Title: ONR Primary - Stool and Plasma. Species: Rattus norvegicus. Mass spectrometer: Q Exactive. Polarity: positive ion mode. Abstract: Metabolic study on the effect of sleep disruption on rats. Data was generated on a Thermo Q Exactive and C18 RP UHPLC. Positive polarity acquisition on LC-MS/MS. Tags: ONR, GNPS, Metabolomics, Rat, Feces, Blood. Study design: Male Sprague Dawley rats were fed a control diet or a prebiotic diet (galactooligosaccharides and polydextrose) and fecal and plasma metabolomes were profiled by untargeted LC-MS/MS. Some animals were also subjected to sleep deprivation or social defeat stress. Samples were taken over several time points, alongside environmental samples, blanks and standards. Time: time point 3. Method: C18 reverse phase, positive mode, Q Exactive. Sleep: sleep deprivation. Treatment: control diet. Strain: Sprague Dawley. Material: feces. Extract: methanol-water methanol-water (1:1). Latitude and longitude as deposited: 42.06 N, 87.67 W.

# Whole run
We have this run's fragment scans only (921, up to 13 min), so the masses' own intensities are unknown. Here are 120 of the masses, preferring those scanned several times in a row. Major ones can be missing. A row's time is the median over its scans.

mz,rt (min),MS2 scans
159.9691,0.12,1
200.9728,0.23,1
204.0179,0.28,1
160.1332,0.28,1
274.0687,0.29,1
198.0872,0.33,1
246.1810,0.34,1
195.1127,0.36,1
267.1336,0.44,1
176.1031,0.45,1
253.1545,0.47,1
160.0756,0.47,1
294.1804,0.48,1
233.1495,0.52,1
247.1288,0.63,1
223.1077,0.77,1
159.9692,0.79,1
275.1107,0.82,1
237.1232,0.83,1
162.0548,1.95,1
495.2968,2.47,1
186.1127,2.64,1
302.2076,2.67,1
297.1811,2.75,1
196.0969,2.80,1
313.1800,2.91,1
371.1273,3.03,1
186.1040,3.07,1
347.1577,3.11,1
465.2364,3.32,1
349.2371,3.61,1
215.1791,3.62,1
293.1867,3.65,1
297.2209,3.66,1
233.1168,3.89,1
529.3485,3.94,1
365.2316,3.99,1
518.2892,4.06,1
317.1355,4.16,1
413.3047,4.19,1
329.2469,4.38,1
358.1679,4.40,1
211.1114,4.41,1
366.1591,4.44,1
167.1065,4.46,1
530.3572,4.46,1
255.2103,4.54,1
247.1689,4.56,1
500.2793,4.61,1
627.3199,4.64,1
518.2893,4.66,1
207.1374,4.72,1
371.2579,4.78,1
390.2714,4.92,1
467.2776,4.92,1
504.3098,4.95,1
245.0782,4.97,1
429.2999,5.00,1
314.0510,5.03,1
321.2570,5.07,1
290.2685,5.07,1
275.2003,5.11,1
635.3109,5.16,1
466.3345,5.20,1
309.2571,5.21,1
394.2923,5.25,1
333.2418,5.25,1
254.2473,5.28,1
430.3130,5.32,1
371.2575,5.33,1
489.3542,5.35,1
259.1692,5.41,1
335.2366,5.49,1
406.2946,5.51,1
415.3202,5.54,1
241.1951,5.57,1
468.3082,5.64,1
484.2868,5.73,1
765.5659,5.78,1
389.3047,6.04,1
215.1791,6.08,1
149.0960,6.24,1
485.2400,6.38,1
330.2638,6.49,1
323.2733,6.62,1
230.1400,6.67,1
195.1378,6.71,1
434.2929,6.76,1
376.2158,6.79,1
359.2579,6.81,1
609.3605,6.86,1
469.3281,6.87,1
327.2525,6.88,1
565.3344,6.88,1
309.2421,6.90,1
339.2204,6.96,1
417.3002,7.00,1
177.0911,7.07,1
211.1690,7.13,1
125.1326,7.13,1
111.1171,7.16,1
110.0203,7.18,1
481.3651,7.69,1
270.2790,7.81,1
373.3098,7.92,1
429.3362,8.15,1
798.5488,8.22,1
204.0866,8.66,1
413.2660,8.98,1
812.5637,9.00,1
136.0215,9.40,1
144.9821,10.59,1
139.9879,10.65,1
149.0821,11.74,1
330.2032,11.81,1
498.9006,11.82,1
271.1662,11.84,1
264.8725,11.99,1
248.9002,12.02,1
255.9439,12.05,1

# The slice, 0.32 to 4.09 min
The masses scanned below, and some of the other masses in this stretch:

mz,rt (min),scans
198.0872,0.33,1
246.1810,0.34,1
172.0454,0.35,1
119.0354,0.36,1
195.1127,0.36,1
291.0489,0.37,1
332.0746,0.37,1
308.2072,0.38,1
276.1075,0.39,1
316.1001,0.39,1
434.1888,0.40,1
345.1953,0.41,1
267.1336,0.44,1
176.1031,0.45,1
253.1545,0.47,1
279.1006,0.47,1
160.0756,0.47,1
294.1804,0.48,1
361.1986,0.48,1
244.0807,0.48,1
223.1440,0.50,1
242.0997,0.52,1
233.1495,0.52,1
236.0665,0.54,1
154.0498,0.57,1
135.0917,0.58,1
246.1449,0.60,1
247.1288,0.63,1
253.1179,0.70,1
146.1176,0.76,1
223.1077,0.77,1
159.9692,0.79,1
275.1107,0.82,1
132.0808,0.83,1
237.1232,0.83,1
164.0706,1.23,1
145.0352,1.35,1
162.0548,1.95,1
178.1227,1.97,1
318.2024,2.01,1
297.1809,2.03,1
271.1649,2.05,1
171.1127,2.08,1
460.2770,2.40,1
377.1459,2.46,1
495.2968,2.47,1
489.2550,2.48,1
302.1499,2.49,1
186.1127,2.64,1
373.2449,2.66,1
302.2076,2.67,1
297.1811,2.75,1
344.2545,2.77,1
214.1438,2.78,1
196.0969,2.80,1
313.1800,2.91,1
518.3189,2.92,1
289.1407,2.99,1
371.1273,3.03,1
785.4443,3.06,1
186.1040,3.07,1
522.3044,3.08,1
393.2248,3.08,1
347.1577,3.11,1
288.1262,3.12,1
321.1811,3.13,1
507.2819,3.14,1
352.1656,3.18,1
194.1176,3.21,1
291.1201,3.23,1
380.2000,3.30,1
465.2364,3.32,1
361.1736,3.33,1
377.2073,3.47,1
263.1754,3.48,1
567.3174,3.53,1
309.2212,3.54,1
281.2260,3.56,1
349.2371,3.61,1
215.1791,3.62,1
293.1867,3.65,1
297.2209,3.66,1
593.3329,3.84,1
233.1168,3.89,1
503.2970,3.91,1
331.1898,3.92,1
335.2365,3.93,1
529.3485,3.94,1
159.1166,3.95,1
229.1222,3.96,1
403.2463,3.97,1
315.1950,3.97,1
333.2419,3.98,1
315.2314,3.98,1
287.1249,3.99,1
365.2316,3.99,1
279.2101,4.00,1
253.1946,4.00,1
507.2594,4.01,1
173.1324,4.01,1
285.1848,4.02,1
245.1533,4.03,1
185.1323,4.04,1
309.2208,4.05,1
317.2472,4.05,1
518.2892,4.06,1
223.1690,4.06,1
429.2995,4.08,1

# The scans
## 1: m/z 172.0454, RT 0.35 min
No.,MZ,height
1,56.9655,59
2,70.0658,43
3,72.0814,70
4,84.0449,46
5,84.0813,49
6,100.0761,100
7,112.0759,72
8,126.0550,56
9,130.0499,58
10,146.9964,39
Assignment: Unknown.

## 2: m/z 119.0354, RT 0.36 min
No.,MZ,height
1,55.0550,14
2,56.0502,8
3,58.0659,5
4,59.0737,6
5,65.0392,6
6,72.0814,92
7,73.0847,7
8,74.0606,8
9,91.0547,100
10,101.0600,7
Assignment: Composition C5H3N4+; not identified further. Another ion of the same compound would help confirm this. Some main peaks are unassigned, so the spectrum may be mixed.

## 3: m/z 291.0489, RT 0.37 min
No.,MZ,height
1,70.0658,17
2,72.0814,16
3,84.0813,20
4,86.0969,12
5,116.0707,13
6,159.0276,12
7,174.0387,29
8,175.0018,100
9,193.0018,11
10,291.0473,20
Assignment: Tentative composition C10H12KN4O4+. Another ion of the same compound would help confirm this.
Peak assignments:
  m/z 291.0473 C10H12KN4O4+ (precursor)
  m/z 193.0018 C6H6KN2O3+ loss of C4H6N2O
  m/z 174.0387 C4H6N4O4+•
  m/z 116.0707 C5H10NO2+ loss of C5H2KN3O2
  m/z 84.0813 C5H10N+
  m/z 72.0814 C4H10N+
  m/z 70.0658 C4H8N+

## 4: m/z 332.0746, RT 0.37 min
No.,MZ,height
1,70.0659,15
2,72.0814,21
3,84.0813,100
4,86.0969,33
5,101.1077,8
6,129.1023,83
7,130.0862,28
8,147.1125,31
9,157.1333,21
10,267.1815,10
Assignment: Tentative composition C10H15N5O6P+. This scan alone may not settle the call.
Peak assignments:
  m/z 130.0862 C6H12NO2+
  m/z 129.1023 C6H13N2O+
  m/z 86.0969 C5H12N+
  m/z 84.0813 C5H10N+
  m/z 72.0814 C4H10N+
  m/z 70.0659 C4H8N+
Chance of each structure for C10H14N5O6P [M+H]+:
  Deoxyadenosine monophosphate, Nc1ncnc2c1ncn2C1CC(O)C(COP(=O)(O)O)O1, p=17%
  Nc1ncnc2c1ncn2C1CC(OP(=O)(O)O)C(CO)O1, p=4%
  none of these, p=79%

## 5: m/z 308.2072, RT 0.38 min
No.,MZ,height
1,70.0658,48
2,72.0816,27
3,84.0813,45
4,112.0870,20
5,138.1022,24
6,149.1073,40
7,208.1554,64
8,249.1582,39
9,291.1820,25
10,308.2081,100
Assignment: Mass differences fit NH3 to 291.1820. Fragments with one fitting formula: 149.1073 C9H13N2+, 138.1022 C7H12N3+, 112.0870 C5H10N3+, 84.0813 C5H10N+. Often a marker: 84.0813 (lysine or pipecolate immonium); isomers are possible.

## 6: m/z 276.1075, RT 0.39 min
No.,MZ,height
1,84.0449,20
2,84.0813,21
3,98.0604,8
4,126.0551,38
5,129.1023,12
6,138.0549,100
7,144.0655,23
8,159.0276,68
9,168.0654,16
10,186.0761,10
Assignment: Likely N-Acetylmuramic Acid, CC(=O)NC1C(O)OC(CO)C(O)C1OC(C)C(=O)O (C11H19NO8, [M+H-H2O]+). Likely class: Organooxygen compounds.
Peak assignments:
  m/z 186.0761 C8H12NO4+ loss of C3H6O3
  m/z 168.0654 C8H10NO3+ loss of C3H8O4
  m/z 144.0655 C6H10NO3+ loss of C5H8O4
  m/z 138.0549 C7H8NO2+ loss of C4H10O5
  m/z 126.0551 C6H8NO2+ loss of C5H10O5
  m/z 98.0604 C5H8NO+ loss of C6H10O6
  m/z 84.0813 C5H10N+ loss of C6H8O7
  m/z 84.0449 C4H6NO+ loss of C7H12O6
Chance of each structure:
  N-Acetylmuramic Acid, CC(=O)NC1C(O)OC(CO)C(O)C1OC(C)C(=O)O as [M+H-H2O]+, p=72%
  CC(O)=NC1C2OCC(O2)C(O)C1OC(C)C(=O)O as [M+H]+, p=17%
  none of these, p=11%

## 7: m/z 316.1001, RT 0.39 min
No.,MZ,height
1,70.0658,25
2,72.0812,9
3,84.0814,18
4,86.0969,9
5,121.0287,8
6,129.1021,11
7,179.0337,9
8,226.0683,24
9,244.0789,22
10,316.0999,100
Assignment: Tentatively N-Acetylmuramic Acid, CC(=O)NC1C(O)OC(CO)C(O)C1OC(C)C(=O)O or a related isomer (C11H19NO8, [M+Na]+). Likely class: Organooxygen compounds.
Peak assignments:
  m/z 316.0999 C11H19NNaO8+ (precursor)
  m/z 244.0789 C8H15NNaO6+ loss of C3H4O2
  m/z 226.0683 C8H13NNaO5+ loss of C3H6O3
  m/z 179.0337 C9H7O4+
  m/z 121.0287 C7H5O2+
  m/z 86.0969 C5H12N+
  m/z 84.0814 C5H10N+
  m/z 72.0812 C4H10N+
  m/z 70.0658 C4H8N+
Chance of each structure for C11H19NO8 [M+Na]+:
  N-Acetylmuramic Acid, CC(=O)NC1C(O)OC(CO)C(O)C1OC(C)C(=O)O, p=49%
  none of these, p=51%

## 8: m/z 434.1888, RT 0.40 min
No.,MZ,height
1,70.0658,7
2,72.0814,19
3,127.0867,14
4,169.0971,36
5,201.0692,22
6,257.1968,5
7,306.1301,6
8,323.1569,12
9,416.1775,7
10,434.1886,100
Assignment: Likely formula C17H31N5O4S2 ([M+H]+, ion C17H32N5O4S2+).
Peak assignments:
  m/z 434.1886 C17H32N5O4S2+ (precursor)
  m/z 416.1775 C17H30N5O3S2+ loss of H2O
  m/z 323.1569 C12H27N4O2S2+ loss of C5H5NO2
  m/z 306.1301 C12H24N3O2S2+ loss of C5H8N2O2
  m/z 257.1968 C12H25N4O2+ loss of C5H7NO2S2
  m/z 169.0971 C8H13N2O2+
  m/z 127.0867 C6H11N2O+
  m/z 72.0814 C4H10N+
  m/z 70.0658 C4H8N+

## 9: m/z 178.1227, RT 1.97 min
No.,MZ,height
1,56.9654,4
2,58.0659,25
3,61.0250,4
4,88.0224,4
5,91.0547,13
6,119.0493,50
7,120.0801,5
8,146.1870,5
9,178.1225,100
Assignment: Composition C11H16NO+; not identified further.
Peak assignments:
  m/z 178.1225 C11H16NO+ (precursor)
  m/z 120.0801 C8H10N+ loss of C3H6O
  m/z 119.0493 C8H7O+ loss of C3H9N
  m/z 91.0547 C7H7+ loss of C4H9NO
  m/z 58.0659 C3H8N+ loss of C8H8O
Chance of each structure for C11H16NO [M]+:
  (3-formylphenyl)methyl-trimethylazanium, C[N+](C)(C)Cc1cccc(C=O)c1, p=34%
  (2-formylphenyl)methyl-trimethylazanium, C[N+](C)(C)Cc1ccccc1C=O, p=27%
  trimethyl(phenacyl)azanium, C[N+](C)(C)CC(=O)c1ccccc1, p=16%
  (4-formylphenyl)methyl-trimethylazanium, C[N+](C)(C)Cc1ccc(C=O)cc1, p=4%
  none of these, p=19%

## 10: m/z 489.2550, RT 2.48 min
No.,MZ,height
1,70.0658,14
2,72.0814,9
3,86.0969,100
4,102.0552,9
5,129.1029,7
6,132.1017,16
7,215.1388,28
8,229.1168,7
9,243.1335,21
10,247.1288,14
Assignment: Composition C21H37N4O9+; not identified further. Likely class: Polypeptides.
Peak assignments:
  m/z 247.1288 C10H19N2O5+
  m/z 243.1335 C11H19N2O4+
  m/z 215.1388 C10H19N2O3+
  m/z 132.1017 C6H14NO2+
  m/z 129.1029 C6H13N2O+
  m/z 102.0552 C4H8NO2+
  m/z 86.0969 C5H12N+
  m/z 72.0814 C4H10N+
  m/z 70.0658 C4H8N+

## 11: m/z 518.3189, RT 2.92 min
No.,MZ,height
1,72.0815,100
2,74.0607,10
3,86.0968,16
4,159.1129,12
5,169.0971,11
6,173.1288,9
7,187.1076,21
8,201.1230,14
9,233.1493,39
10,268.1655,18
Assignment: Likely formula C23H43N5O8 ([M+H]+, ion C23H44N5O8+). Likely class: Carboxylic acids and derivatives.
Peak assignments:
  m/z 268.1655 C13H22N3O3+
  m/z 233.1493 C10H21N2O4+
  m/z 201.1230 C9H17N2O3+
  m/z 187.1076 C8H15N2O3+
  m/z 173.1288 C8H17N2O2+
  m/z 169.0971 C8H13N2O2+
  m/z 159.1129 C7H15N2O2+
  m/z 86.0968 C5H12N+
  m/z 74.0607 C3H8NO+
  m/z 72.0815 C4H10N+

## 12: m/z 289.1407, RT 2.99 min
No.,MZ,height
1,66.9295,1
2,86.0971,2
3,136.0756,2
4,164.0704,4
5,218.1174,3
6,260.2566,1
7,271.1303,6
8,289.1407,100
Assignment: C13H17N6O2+ fits the precursor's mass; [M+H]+ of C13H16N6O2. Structure not assigned.
Peak assignments:
  m/z 289.1407 C13H17N6O2+ (precursor)
  m/z 271.1303 C13H15N6O+ loss of H2O
  m/z 164.0704 C9H10NO2+ loss of C4H7N5
  m/z 136.0756 C8H10NO+ loss of C5H7N5O
  m/z 86.0971 C5H12N+

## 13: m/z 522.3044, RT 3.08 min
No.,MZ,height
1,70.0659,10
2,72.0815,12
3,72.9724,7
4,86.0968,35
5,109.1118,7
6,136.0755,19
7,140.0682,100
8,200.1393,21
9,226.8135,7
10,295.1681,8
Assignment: Fragments with one fitting formula: 136.0755 C8H10NO+, 86.0968 C5H12N+. Often a marker: 136.0755 (tyrosine immonium), 86.0968 (leucine or isoleucine immonium); isomers are possible.

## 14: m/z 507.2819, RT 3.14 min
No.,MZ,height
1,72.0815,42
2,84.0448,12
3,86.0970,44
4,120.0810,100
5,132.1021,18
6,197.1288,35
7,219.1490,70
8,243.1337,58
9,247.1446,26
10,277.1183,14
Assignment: Likely formula C25H38N4O7 ([M+H]+, ion C25H39N4O7+).
Peak assignments:
  m/z 277.1183 C14H17N2O4+
  m/z 247.1446 C14H19N2O2+
  m/z 243.1337 C11H19N2O4+
  m/z 219.1490 C13H19N2O+
  m/z 197.1288 C10H17N2O2+
  m/z 132.1021 C6H14NO2+
  m/z 120.0810 C8H10N+
  m/z 86.0970 C5H12N+
  m/z 84.0448 C4H6NO+
  m/z 72.0815 C4H10N+

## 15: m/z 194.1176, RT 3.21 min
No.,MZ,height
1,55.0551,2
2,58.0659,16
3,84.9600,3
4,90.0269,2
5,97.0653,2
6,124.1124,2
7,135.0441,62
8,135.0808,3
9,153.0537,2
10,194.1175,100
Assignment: Composition C11H16NO2+; not identified further.
Peak assignments:
  m/z 194.1175 C11H16NO2+ (precursor)
  m/z 135.0808 C9H11O+ loss of C2H5NO
  m/z 135.0441 C8H7O2+ loss of C3H9N
  m/z 58.0659 C3H8N+ loss of C8H8O2
Chance of each structure for C11H16NO2 [M]+:
  (4-carboxyphenyl)methyl-trimethylazanium, C[N+](C)(C)Cc1ccc(C(=O)O)cc1, p=31%
  (3-carboxyphenyl)methyl-trimethylazanium, C[N+](C)(C)Cc1cccc(C(=O)O)c1, p=5%
  none of these, p=64%

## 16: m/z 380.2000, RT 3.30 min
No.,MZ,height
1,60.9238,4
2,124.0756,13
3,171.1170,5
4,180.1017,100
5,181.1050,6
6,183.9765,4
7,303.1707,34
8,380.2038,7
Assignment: Candidate ion formulas, none certain: C19H30N3O3S+ 0.77. If right, neutral C19H29N3O3S, [M+H]+. If C19H30N3O3S+: fragment formulas: 303.1707 C17H23N2O3+, 180.1017 C10H14NO2+, 171.1170 C13H15+, 124.0756 C7H10NO+.

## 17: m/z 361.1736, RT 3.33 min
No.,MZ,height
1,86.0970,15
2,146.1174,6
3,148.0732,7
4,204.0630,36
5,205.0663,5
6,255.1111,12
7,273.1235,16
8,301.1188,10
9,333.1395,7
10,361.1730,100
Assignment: Tentative composition C17H26N2NaO5+. This scan alone may not settle the call.
Peak assignments:
  m/z 361.1730 C17H26N2NaO5+ (precursor)
  m/z 273.1235 C15H17N2O3+
  m/z 255.1111 C13H16N2NaO2+ loss of C4H10O3
  m/z 204.0630 C9H11NNaO3+ loss of C8H15NO2
  m/z 148.0732 C7H11NNaO+
  m/z 146.1174 C7H16NO2+
  m/z 86.0970 C5H12N+

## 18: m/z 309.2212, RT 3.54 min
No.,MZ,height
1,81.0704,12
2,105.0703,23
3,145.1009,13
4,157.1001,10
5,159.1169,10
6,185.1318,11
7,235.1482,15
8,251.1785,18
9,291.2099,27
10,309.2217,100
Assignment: Tentative composition C22H29O+.
Peak assignments:
  m/z 309.2217 C22H29O+ (precursor)
  m/z 291.2099 C22H27+ loss of H2O
  m/z 235.1482 C18H19+ loss of C4H10O
  m/z 185.1318 C14H17+ loss of C8H12O
  m/z 159.1169 C12H15+ loss of C10H14O
  m/z 145.1009 C11H13+ loss of C11H16O
  m/z 105.0703 C8H9+
  m/z 81.0704 C6H9+

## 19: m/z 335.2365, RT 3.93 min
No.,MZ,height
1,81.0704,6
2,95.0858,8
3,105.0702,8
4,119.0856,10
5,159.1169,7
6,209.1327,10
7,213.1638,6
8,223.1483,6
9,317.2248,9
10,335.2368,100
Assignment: Tentative composition C24H31O+.
Peak assignments:
  m/z 335.2368 C24H31O+ (precursor)
  m/z 223.1483 C17H19+ loss of C7H12O
  m/z 213.1638 C16H21+ loss of C8H10O
  m/z 209.1327 C16H17+ loss of C8H14O
  m/z 159.1169 C12H15+ loss of C12H16O
  m/z 119.0856 C9H11+
  m/z 105.0702 C8H9+
  m/z 95.0858 C7H11+
  m/z 81.0704 C6H9+

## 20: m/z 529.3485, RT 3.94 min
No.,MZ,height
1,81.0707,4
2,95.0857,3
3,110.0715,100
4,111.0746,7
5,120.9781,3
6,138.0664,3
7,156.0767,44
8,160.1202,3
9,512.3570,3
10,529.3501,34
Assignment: Tentative composition C30H46N3O5+. The selected precursor is its M+1 isotope peak.

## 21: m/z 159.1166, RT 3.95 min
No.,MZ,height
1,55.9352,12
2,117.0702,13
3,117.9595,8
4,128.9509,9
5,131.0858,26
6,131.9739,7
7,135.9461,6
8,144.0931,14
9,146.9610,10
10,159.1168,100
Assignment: Tentative composition C12H15+. This scan alone may not settle the call.

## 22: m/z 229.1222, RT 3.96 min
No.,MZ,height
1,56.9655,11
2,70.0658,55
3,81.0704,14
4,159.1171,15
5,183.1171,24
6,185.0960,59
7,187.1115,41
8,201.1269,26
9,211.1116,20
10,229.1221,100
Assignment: Mass differences fit H2O to 211.1116, CO to 201.1269, C2H2O to 187.1115, CH2O2 to 183.1171. Fragments with one fitting formula: 159.1171 C12H15+, 81.0704 C6H9+, 70.0658 C4H8N+. Often a marker: 70.0658 (proline immonium); isomers are possible.

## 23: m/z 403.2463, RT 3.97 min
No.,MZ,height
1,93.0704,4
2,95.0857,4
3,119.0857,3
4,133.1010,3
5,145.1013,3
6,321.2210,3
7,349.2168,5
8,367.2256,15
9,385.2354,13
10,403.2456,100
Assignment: Mass differences fit H2O to 385.2354, 2 H2O to 367.2256. Fragments with one fitting formula: 145.1013 C11H13+, 133.1010 C10H13+, 119.0857 C9H11+, 95.0857 C7H11+, 93.0704 C7H9+.

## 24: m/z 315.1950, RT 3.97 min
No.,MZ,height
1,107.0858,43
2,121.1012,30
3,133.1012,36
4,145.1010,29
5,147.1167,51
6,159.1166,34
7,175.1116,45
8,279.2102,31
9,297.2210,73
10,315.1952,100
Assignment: Composition C20H27O3+; not identified further.
Peak assignments:
  m/z 315.1952 C20H27O3+ (precursor)
  m/z 175.1116 C12H15O+ loss of C8H12O2
  m/z 159.1166 C12H15+ loss of C8H12O3
  m/z 147.1167 C11H15+ loss of C9H12O3
  m/z 145.1010 C11H13+ loss of C9H14O3
  m/z 133.1012 C10H13+ loss of C10H14O3
  m/z 121.1012 C9H13+ loss of C11H14O3
  m/z 107.0858 C8H11+

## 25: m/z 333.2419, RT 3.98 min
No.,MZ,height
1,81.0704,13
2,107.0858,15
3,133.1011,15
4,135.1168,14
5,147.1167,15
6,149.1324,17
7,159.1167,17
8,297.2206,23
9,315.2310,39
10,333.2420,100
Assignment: Composition C21H33O3+; not identified further. Likely class: Steroids and steroid derivatives.
Peak assignments:
  m/z 333.2420 C21H33O3+ (precursor)
  m/z 315.2310 C21H31O2+ loss of H2O
  m/z 297.2206 C21H29O+ loss of 2 H2O
  m/z 159.1167 C12H15+ loss of C9H18O3
  m/z 149.1324 C11H17+ loss of C10H16O3
  m/z 147.1167 C11H15+ loss of C10H18O3
  m/z 135.1168 C10H15+ loss of C11H18O3
  m/z 133.1011 C10H13+
  m/z 107.0858 C8H11+
  m/z 81.0704 C6H9+

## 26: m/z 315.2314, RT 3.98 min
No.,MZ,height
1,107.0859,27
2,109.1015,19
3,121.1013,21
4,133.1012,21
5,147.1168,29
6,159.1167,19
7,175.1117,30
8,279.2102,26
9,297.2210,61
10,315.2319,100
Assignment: Composition C21H31O2+; not identified further. Likely class: Steroids and steroid derivatives.
Peak assignments:
  m/z 315.2319 C21H31O2+ (precursor)
  m/z 297.2210 C21H29O+ loss of H2O
  m/z 279.2102 C21H27+ loss of 2 H2O
  m/z 175.1117 C12H15O+ loss of C9H16O
  m/z 159.1167 C12H15+ loss of C9H16O2
  m/z 147.1168 C11H15+ loss of C10H16O2
  m/z 133.1012 C10H13+ loss of C11H18O2
  m/z 121.1013 C9H13+ loss of C12H18O2
  m/z 109.1015 C8H13+
  m/z 107.0859 C8H11+

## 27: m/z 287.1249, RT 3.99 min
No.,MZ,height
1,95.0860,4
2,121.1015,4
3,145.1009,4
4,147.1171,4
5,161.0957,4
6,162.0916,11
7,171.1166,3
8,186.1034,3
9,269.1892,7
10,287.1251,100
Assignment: Tentative composition C15H20NaO4+.
Peak assignments:
  m/z 287.1251 C15H20NaO4+ (precursor)
  m/z 186.1034 C13H14O+•
  m/z 171.1166 C13H15+ loss of C2H5NaO4
  m/z 161.0957 C11H13O+ loss of C4H7NaO3
  m/z 147.1171 C11H15+ loss of C4H5NaO4
  m/z 145.1009 C11H13+ loss of C4H7NaO4
  m/z 121.1015 C9H13+ loss of C6H7NaO4
  m/z 95.0860 C7H11+ loss of C8H9NaO4

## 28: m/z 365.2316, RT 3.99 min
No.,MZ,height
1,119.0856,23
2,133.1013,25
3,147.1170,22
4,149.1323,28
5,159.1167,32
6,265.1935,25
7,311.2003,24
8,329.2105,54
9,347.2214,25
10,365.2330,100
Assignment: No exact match. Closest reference: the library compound, CC1CCC2(CO)C(C(=O)O)=CCCC2C1(C)CCC(CO)CCO ([M+H-H2O]+ 337.2373), shifted by +27.9949 (+CO). Ion formula C21H33O5+. The formula is firmer than the structure.
Peak assignments:
  m/z 365.2330 C21H33O5+ (precursor)
  m/z 329.2105 C21H29O3+ loss of 2 H2O
  m/z 311.2003 C21H27O2+ loss of 3 H2O
  m/z 159.1167 C12H15+
  m/z 149.1323 C11H17+
  m/z 147.1170 C11H15+
  m/z 133.1013 C10H13+
  m/z 119.0856 C9H11+

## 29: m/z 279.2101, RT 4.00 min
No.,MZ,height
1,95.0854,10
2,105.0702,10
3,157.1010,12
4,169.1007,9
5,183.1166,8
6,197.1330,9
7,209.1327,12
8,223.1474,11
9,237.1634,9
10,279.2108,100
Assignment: Tentative composition C21H27+.
Peak assignments:
  m/z 279.2108 C21H27+ (precursor)
  m/z 237.1634 C18H21+ loss of C3H6
  m/z 223.1474 C17H19+ loss of C4H8
  m/z 209.1327 C16H17+ loss of C5H10
  m/z 197.1330 C15H17+ loss of C6H10
  m/z 183.1166 C14H15+ loss of C7H12
  m/z 169.1007 C13H13+ loss of C8H14
  m/z 157.1010 C12H13+ loss of C9H14
  m/z 105.0702 C8H9+ loss of C13H18
  m/z 95.0854 C7H11+ loss of C14H16
Chance of each structure for C21H30O2 [M+H-2H2O]+:
  C=CC1C=C2CC(O)CCC2(C)C2CCC3(C)C(=O)CCC3C12, p=11%
  C#CC1CC2C3CC=C4CC(O)CCC4(C)C3CCC2(C)C1O, p=7%
  progesterone, CC(=O)C1CCC2C3CCC4=CC(=O)CCC4(C)C3CCC12C, p=4%
  3alpha-Hydroxytibolone, C#CC1(O)CCC2C3C(C)CC4=C(CCC(O)C4)C3CCC21C, p=3%
  none of these, p=75%

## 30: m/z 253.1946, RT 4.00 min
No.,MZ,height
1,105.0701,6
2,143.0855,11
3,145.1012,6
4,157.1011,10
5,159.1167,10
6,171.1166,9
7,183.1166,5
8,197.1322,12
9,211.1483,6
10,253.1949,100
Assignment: Composition C19H25+; not identified further.
Peak assignments:
  m/z 253.1949 C19H25+ (precursor)
  m/z 211.1483 C16H19+ loss of C3H6
  m/z 197.1322 C15H17+ loss of C4H8
  m/z 183.1166 C14H15+ loss of C5H10
  m/z 171.1166 C13H15+ loss of C6H10
  m/z 159.1167 C12H15+ loss of C7H10
  m/z 157.1011 C12H13+ loss of C7H12
  m/z 145.1012 C11H13+ loss of C8H12
  m/z 143.0855 C11H11+ loss of C8H14
  m/z 105.0701 C8H9+ loss of C11H16

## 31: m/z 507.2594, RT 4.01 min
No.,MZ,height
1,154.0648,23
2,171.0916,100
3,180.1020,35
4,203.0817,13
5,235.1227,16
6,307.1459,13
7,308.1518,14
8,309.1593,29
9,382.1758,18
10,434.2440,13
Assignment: Tentative composition C28H35N4O5+.
Peak assignments:
  m/z 434.2440 C26H32N3O3+ loss of C2H3NO2
  m/z 382.1758 C21H24N3O4+ loss of C7H11NO
  m/z 309.1593 C19H21N2O2+ loss of C9H14N2O3
  m/z 308.1518 C19H20N2O2+•
  m/z 235.1227 C16H15N2+
  m/z 203.0817 C11H11N2O2+
  m/z 180.1020 C10H14NO2+
  m/z 171.0916 C11H11N2+
  m/z 154.0648 C11H8N+

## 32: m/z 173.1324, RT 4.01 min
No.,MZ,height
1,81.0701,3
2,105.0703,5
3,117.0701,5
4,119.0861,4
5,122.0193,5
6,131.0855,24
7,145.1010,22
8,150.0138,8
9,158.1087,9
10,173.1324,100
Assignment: Composition C13H17+; not identified further.
Peak assignments:
  m/z 173.1324 C13H17+ (precursor)
  m/z 158.1087 C12H14+•
  m/z 145.1010 C11H13+ loss of C2H4
  m/z 131.0855 C10H11+ loss of C3H6
  m/z 119.0861 C9H11+ loss of C4H6
  m/z 117.0701 C9H9+ loss of C4H8
  m/z 105.0703 C8H9+ loss of C5H8
  m/z 81.0701 C6H9+ loss of C7H8

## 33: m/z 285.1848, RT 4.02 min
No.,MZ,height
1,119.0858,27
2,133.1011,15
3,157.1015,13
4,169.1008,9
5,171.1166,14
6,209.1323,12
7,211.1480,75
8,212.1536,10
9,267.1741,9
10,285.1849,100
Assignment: Composition C19H25O2+; not identified further.
Peak assignments:
  m/z 285.1849 C19H25O2+ (precursor)
  m/z 267.1741 C19H23O+ loss of H2O
  m/z 211.1480 C16H19+ loss of C3H6O2
  m/z 209.1323 C16H17+ loss of C3H8O2
  m/z 171.1166 C13H15+ loss of C6H10O2
  m/z 169.1008 C13H13+ loss of C6H12O2
  m/z 157.1015 C12H13+ loss of C7H12O2
  m/z 133.1011 C10H13+ loss of C9H12O2
  m/z 119.0858 C9H11+ loss of C10H14O2

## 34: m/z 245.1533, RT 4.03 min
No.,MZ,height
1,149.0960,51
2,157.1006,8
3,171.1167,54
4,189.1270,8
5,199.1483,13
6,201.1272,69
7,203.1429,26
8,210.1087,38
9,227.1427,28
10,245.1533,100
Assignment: Composition C16H21O2+; not identified further.
Peak assignments:
  m/z 245.1533 C16H21O2+ (precursor)
  m/z 227.1427 C16H19O+ loss of H2O
  m/z 203.1429 C14H19O+ loss of C2H2O
  m/z 201.1272 C14H17O+ loss of C2H4O
  m/z 199.1483 C15H19+ loss of CH2O2
  m/z 189.1270 C13H17O+ loss of C3H4O
  m/z 171.1167 C13H15+ loss of C3H6O2
  m/z 157.1006 C12H13+ loss of C4H8O2
  m/z 149.0960 C10H13O+ loss of C6H8O

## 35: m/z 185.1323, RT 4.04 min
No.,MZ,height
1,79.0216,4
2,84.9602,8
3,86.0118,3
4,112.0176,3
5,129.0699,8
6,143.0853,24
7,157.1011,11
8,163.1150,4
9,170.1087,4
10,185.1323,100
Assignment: Composition C14H17+; not identified further.
Peak assignments:
  m/z 185.1323 C14H17+ (precursor)
  m/z 170.1087 C13H14+•
  m/z 157.1011 C12H13+ loss of C2H4
  m/z 143.0853 C11H11+ loss of C3H6
  m/z 129.0699 C10H9+ loss of C4H8

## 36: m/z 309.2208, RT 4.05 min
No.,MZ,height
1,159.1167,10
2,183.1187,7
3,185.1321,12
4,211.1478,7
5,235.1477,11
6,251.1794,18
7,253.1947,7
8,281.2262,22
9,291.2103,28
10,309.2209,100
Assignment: Composition C22H29O+; not identified further.
Peak assignments:
  m/z 309.2209 C22H29O+ (precursor)
  m/z 291.2103 C22H27+ loss of H2O
  m/z 281.2262 C21H29+ loss of CO
  m/z 253.1947 C19H25+ loss of C3H4O
  m/z 251.1794 C19H23+ loss of C3H6O
  m/z 235.1477 C18H19+ loss of C4H10O
  m/z 211.1478 C16H19+ loss of C6H10O
  m/z 185.1321 C14H17+ loss of C8H12O
  m/z 159.1167 C12H15+ loss of C10H14O

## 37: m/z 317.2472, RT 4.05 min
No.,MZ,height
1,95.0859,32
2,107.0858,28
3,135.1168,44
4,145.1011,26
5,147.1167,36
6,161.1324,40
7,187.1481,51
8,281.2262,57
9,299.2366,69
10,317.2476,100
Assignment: Likely formula C21H32O2 ([M+H]+, ion C21H33O2+). Likely class: Steroids and steroid derivatives.
Peak assignments:
  m/z 317.2476 C21H33O2+ (precursor)
  m/z 299.2366 C21H31O+ loss of H2O
  m/z 281.2262 C21H29+ loss of 2 H2O
  m/z 187.1481 C14H19+ loss of C7H14O2
  m/z 161.1324 C12H17+ loss of C9H16O2
  m/z 147.1167 C11H15+ loss of C10H18O2
  m/z 145.1011 C11H13+ loss of C10H20O2
  m/z 135.1168 C10H15+ loss of C11H18O2
  m/z 107.0858 C8H11+
  m/z 95.0859 C7H11+
Chance of each structure:
  CC(=O)C1=CCC2C3CCC4CC(O)CCC4(C)C3CCC12C as [M+H]+, p=23%
  CC(=O)C1(O)CCC2C3CCC4CC(O)CCC4(C)C3CCC21C as [M+H-H2O]+, p=5%
  3alpha,12alpha-Dihydroxy-5beta-pregnan-20-one, CC(=O)C1CCC2C3CCC4CC(O)CCC4(C)C3CC(O)C12C as [M+H-H2O]+, p=3%
  none of these, p=69%

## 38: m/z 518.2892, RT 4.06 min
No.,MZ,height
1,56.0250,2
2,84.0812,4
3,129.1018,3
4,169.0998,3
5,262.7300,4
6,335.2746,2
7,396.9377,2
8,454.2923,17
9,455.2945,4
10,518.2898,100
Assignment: Tentative composition C27H45NNaO5S+. This scan alone may not settle the call.
Peak assignments:
  m/z 518.2898 C27H45NNaO5S+ (precursor)
  m/z 454.2923 C26H41NNaO4+ loss of CH4OS
  m/z 84.0812 C5H10N+

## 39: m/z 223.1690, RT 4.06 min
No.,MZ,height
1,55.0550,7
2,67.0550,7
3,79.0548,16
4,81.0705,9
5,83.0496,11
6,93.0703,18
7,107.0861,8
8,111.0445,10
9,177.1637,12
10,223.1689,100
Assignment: Likely formula C14H22O2 ([M+H]+, ion C14H23O2+).
Peak assignments:
  m/z 223.1689 C14H23O2+ (precursor)
  m/z 177.1637 C13H21+ loss of CH2O2
  m/z 111.0445 C6H7O2+ loss of C8H16
  m/z 107.0861 C8H11+ loss of C6H12O2
  m/z 93.0703 C7H9+ loss of C7H14O2
  m/z 83.0496 C5H7O+ loss of C9H16O
  m/z 81.0705 C6H9+ loss of C8H14O2
  m/z 79.0548 C6H7+ loss of C8H16O2
  m/z 67.0550 C5H7+ loss of C9H16O2
  m/z 55.0550 C4H7+ loss of C10H16O2

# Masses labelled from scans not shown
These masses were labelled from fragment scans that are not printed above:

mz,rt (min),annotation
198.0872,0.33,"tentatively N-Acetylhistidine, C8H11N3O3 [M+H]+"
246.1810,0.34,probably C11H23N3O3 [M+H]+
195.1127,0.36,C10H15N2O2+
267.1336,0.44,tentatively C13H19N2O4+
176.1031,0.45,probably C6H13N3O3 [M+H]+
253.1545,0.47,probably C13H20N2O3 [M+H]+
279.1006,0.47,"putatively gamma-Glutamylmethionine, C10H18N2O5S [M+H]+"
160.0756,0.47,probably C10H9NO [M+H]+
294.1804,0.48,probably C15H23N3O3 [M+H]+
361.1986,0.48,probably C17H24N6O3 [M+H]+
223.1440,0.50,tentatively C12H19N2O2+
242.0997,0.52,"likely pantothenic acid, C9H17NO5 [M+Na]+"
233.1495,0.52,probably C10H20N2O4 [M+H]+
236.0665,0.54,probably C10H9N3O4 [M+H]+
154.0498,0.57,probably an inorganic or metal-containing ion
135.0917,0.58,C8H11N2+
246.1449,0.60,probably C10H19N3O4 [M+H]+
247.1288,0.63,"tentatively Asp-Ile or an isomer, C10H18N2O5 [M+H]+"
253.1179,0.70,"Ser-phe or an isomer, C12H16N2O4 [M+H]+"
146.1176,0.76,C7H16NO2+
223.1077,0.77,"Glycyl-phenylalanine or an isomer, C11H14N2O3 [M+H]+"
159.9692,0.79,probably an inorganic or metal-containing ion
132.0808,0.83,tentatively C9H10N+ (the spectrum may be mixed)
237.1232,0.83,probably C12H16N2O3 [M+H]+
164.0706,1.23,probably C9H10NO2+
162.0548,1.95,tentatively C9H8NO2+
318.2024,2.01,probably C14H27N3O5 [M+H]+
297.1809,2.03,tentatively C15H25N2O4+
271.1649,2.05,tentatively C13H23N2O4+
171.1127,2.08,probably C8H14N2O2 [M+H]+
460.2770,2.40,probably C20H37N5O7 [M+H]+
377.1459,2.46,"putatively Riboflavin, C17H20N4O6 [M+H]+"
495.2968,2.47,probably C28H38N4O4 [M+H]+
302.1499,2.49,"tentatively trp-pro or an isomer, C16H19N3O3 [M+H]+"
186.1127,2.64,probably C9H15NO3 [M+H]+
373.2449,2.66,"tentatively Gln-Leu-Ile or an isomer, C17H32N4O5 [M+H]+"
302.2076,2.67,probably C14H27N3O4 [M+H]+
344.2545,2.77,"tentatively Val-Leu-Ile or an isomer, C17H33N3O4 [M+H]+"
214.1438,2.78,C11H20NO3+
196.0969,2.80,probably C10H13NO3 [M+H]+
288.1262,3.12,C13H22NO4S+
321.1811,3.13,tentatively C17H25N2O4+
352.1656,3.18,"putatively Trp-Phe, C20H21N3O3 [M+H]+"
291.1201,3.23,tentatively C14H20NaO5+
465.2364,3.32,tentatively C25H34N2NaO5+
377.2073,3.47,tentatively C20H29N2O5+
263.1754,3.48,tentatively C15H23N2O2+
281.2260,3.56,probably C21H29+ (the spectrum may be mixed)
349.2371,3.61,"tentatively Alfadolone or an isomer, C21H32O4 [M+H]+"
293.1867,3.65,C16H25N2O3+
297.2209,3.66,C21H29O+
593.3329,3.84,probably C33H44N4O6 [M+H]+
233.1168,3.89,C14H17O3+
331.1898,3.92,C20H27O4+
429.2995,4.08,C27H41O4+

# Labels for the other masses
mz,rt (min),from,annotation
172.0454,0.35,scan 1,unknown
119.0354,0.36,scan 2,probably C5H3N4+ (the spectrum may be mixed)
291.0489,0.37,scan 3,tentatively C10H12KN4O4+
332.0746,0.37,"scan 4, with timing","tentatively C10H15N5O6P+, though it may just be [M+K]+ of the molecule that gives 316.1001 (tentatively N-Acetylmuramic Acid or an isomer)"
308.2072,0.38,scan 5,unknown
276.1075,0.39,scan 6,"likely N-Acetylmuramic Acid, C11H19NO8 [M+H-H2O]+"
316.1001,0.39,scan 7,"tentatively N-Acetylmuramic Acid or an isomer, C11H19NO8 [M+Na]+"
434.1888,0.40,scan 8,probably C17H31N5O4S2 [M+H]+
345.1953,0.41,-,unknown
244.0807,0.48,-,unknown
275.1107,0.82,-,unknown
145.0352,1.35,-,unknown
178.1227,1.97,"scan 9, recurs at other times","C11H16NO+ (perhaps background, or a peak's tail)"
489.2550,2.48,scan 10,C21H37N4O9+
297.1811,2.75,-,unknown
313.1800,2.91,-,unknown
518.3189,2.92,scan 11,probably C23H43N5O8 [M+H]+
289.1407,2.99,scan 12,probably C13H16N6O2 [M+H]+
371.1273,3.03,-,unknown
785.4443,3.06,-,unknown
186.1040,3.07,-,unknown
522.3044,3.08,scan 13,unknown
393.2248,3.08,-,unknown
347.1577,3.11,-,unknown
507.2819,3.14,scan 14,probably C25H38N4O7 [M+H]+
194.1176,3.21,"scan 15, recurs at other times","C11H16NO2+ (perhaps background, or a peak's tail)"
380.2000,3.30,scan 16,unknown
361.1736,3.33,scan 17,tentatively C17H26N2NaO5+
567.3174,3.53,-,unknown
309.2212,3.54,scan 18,tentatively C22H29O+
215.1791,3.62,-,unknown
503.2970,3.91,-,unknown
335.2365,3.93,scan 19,tentatively C24H31O+
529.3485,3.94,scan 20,perhaps an isotope peak of C30H46N3O5+
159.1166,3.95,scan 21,tentatively C12H15+
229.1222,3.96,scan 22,unknown
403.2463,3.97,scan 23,unknown
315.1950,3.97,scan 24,C20H27O3+
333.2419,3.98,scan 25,C21H33O3+
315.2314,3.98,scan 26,C21H31O2+
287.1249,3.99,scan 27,tentatively C15H20NaO4+
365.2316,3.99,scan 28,C21H33O5+
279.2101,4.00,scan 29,tentatively C21H27+
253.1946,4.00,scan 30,C19H25+
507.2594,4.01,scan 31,tentatively C28H35N4O5+
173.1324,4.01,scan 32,C13H17+
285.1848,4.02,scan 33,C19H25O2+
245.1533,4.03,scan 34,C16H21O2+
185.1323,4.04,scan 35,C14H17+
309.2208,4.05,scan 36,C22H29O+
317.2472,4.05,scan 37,probably C21H32O2 [M+H]+
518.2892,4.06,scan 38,tentatively C27H45NNaO5S+
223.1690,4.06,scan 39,probably C14H22O2 [M+H]+